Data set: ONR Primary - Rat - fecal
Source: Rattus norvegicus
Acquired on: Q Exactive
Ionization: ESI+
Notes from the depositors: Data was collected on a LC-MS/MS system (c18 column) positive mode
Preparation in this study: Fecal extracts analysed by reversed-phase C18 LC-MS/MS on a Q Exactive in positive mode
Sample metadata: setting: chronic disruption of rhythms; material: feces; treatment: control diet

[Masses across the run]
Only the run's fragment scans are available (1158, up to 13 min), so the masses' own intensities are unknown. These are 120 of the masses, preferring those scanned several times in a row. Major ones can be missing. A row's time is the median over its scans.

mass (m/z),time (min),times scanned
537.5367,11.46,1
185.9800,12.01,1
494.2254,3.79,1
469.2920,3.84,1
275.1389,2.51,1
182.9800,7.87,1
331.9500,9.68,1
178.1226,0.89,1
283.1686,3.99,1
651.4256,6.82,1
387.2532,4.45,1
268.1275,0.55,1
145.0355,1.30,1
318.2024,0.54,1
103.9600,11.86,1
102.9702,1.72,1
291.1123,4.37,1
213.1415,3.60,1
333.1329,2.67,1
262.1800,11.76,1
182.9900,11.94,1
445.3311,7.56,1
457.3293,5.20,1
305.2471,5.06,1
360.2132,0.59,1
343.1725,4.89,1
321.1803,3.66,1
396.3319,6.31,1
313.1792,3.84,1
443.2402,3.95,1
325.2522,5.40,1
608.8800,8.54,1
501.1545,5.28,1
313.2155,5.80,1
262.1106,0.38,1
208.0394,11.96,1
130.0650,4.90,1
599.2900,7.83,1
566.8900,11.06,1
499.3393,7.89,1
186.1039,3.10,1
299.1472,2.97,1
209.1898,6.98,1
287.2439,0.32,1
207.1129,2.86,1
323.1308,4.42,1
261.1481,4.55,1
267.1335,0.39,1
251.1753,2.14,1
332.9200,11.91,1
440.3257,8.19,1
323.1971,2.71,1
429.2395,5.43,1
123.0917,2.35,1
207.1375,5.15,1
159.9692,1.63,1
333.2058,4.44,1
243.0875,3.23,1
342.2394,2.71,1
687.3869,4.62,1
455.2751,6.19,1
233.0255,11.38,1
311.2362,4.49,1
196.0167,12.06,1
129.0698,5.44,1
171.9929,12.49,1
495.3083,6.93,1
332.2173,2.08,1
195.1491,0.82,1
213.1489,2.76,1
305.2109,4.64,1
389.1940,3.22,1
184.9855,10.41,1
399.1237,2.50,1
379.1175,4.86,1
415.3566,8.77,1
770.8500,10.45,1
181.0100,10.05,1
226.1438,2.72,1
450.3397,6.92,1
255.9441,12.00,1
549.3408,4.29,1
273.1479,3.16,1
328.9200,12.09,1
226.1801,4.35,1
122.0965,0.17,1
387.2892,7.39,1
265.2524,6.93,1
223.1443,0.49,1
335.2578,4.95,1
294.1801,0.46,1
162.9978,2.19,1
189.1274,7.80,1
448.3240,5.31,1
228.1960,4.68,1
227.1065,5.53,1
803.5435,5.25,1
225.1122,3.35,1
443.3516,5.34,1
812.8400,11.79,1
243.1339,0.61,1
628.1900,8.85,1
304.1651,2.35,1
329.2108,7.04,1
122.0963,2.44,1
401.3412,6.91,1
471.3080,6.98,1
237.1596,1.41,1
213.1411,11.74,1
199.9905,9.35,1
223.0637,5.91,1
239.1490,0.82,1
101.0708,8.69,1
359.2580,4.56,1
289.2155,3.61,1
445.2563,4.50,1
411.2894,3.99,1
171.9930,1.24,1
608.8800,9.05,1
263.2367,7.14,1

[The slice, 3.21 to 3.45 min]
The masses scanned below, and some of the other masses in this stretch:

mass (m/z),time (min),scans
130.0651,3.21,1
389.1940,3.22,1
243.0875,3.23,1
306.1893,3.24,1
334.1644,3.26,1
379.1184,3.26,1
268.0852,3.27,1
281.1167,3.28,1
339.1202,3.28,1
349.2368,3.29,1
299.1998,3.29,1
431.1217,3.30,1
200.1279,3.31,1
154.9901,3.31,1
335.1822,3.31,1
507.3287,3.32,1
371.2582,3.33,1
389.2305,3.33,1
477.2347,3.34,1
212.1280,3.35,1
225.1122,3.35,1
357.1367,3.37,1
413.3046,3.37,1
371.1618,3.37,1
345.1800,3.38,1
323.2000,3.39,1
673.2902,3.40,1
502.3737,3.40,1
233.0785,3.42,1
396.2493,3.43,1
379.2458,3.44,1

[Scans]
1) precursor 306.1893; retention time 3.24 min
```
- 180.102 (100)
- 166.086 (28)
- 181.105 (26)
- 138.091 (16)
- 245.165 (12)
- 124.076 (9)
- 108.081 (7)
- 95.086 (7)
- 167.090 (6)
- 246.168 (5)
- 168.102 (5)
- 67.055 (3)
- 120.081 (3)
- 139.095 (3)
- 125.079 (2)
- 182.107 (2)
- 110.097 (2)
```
Tentative composition C17H25N2O3+. What was isolated is the M+1 isotope of that ion.

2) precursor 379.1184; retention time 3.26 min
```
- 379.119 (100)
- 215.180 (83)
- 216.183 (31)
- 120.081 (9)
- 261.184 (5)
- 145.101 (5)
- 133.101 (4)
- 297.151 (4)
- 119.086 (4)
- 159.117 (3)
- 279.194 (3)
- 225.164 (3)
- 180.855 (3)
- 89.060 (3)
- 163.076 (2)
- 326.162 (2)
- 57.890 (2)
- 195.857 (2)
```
Fragments with one fitting formula: 145.101 C11H13+, 120.081 C8H10N+. Formula: undetermined. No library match.

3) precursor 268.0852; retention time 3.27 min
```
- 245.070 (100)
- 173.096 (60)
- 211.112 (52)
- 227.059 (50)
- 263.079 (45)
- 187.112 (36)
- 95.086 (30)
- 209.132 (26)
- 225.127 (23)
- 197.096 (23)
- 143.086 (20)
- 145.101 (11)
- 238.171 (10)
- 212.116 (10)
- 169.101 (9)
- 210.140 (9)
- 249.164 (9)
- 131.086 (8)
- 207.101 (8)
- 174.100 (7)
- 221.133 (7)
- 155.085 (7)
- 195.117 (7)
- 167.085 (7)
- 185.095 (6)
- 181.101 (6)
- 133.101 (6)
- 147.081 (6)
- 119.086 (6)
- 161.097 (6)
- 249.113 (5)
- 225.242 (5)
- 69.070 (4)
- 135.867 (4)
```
Probably not a sample metabolite as such: calcium adduct ion, CaC11H18NO4+.

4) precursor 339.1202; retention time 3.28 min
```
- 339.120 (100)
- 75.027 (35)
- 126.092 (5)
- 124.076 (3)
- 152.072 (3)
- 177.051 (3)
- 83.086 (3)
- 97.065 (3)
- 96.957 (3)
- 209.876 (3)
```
Ion formula C18H20NaO5+; adduct and structure open. Another ion of the same compound would help confirm this.

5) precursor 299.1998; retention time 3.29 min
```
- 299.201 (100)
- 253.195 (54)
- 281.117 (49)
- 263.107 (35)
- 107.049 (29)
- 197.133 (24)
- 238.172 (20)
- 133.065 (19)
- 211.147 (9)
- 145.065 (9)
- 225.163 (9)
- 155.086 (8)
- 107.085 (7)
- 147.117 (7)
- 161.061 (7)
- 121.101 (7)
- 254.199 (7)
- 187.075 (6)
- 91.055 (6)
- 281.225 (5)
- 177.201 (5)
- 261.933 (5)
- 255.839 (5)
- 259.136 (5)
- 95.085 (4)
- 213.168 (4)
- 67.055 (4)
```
Neutral losses: CH2O2 to 253.195. Tentative composition C20H27O2+.

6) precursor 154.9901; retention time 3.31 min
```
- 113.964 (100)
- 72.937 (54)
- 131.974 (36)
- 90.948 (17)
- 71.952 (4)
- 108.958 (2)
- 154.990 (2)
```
Likely inorganic or metal-containing ion.

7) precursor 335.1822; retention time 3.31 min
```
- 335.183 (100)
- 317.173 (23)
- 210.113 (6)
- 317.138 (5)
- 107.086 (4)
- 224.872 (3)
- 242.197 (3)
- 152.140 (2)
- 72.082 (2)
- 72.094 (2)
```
Neutral losses: H2O to 317.173. Tentative composition C17H28NaO5+. This scan alone may not settle the call.

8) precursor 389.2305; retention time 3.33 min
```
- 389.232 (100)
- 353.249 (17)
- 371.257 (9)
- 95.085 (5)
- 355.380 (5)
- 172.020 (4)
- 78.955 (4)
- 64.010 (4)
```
Ion formula C21H34NaO5+; adduct and structure open. This scan alone may not settle the call.

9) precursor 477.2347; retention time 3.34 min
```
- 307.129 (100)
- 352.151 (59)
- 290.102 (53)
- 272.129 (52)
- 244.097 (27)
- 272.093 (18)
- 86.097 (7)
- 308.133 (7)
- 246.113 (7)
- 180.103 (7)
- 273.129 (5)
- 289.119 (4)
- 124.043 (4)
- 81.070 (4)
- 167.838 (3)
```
Fragments with one fitting formula: 86.097 C5H12N+. Formula candidates: C23H33N4O7+, score 0.19. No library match.

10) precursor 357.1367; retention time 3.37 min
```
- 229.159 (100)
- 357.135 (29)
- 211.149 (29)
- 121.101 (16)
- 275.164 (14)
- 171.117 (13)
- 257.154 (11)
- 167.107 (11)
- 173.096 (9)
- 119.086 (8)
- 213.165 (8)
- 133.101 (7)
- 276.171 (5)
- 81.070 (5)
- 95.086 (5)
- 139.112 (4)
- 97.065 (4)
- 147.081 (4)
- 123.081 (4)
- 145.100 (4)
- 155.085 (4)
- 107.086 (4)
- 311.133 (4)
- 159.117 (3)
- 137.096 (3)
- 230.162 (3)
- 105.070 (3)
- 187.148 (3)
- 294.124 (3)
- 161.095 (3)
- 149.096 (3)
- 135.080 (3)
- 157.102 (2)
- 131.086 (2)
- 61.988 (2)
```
Ion C17H25O6S+, likely [M+H]+ of C17H24O6S; structure open.

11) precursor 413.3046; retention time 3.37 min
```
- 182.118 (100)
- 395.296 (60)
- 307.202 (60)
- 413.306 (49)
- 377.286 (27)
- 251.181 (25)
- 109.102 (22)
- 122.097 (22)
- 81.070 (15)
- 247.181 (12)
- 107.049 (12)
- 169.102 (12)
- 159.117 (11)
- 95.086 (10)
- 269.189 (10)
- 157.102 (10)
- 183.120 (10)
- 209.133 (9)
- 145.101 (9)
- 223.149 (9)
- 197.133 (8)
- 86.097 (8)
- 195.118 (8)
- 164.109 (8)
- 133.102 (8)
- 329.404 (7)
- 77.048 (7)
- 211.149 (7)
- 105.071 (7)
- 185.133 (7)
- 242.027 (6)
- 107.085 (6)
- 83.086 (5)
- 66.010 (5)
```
Neutral losses: H2O to 395.296. Ion C27H41O3+, likely [M+H-2H2O]+ of C27H44O5; structure open.

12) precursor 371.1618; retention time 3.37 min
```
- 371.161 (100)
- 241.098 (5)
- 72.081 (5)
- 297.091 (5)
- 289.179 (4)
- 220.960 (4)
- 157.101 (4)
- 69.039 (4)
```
Tentative composition C20H28KO4+. Another ion of the same compound would help confirm this.

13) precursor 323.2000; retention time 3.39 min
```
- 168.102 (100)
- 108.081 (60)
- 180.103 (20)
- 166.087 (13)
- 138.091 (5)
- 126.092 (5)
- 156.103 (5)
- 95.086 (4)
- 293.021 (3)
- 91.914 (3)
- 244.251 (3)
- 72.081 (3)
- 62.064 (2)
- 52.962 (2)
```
Fragments with one fitting formula: 108.081 C7H10N+. Formula: undetermined. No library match.

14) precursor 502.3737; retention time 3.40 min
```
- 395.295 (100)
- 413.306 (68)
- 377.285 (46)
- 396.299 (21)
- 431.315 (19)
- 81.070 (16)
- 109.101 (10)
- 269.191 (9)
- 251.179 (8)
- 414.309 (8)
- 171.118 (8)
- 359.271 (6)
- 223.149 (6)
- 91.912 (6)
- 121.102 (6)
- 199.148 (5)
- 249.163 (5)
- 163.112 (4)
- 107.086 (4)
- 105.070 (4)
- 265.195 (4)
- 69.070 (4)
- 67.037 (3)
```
Ion C27H52NO7+, likely [M+NH4]+ of C27H48O7; structure open. Much of the strong signal is not assigned to this ion.

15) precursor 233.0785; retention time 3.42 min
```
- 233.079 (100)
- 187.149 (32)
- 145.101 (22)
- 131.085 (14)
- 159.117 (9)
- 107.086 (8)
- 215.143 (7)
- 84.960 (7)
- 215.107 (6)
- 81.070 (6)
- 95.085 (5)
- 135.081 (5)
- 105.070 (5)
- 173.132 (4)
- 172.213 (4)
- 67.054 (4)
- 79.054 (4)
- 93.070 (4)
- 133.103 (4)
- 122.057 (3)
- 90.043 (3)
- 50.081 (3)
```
Ion C11H14NaO4+, likely [M+Na]+ of C11H14O4; structure open.
Ranked candidates for C11H14O4 [M+Na]+: COc1ccc(CCC(=O)O)cc1OC (0.13); not listed (0.87)

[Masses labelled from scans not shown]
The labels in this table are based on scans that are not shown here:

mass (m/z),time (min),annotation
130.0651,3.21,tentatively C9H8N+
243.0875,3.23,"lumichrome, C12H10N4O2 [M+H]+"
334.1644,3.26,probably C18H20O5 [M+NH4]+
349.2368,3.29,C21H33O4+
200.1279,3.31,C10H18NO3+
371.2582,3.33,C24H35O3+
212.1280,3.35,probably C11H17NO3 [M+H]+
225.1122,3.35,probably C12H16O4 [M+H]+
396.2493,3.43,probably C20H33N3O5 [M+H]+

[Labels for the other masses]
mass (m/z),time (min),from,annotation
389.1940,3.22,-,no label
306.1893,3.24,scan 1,perhaps an isotope peak of C17H25N2O3+
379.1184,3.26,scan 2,no label
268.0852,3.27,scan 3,probably a calcium adduct ion
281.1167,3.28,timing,probably [M+H-2H2O]+ of the molecule that gives 334.1644 (C18H20O5)
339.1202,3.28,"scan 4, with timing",probably [M+Na]+ of the molecule that gives 334.1644 (C18H20O5)
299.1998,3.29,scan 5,tentatively C20H27O2+
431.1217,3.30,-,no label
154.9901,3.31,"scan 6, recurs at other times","probably an inorganic or metal-containing ion (perhaps background, or a peak's tail)"
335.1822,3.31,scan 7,tentatively C17H28NaO5+
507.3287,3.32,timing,probably [M+Na]+ of the molecule that gives 502.3737 (C27H48O7)
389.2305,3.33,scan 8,probably C21H34NaO5+
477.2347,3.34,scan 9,no label
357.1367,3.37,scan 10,probably C17H24O6S [M+H]+
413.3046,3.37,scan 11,probably C27H44O5 [M+H-2H2O]+
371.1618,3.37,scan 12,tentatively C20H28KO4+
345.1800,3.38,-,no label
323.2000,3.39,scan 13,no label
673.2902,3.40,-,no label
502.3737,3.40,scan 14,probably C27H48O7 [M+NH4]+ (the spectrum may be mixed)
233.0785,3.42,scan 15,probably C11H14O4 [M+Na]+
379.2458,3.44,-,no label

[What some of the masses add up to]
- At 3.26 min, 3 masses probably come from one molecule, C18H20O5: 334.1644 [M+NH4]+, 339.1202 [M+Na]+ and 281.1167 [M+H-2H2O]+.
- At 3.40 min, 2 masses probably come from one molecule, C27H48O7: 502.3737 [M+NH4]+ and 507.3287 [M+Na]+.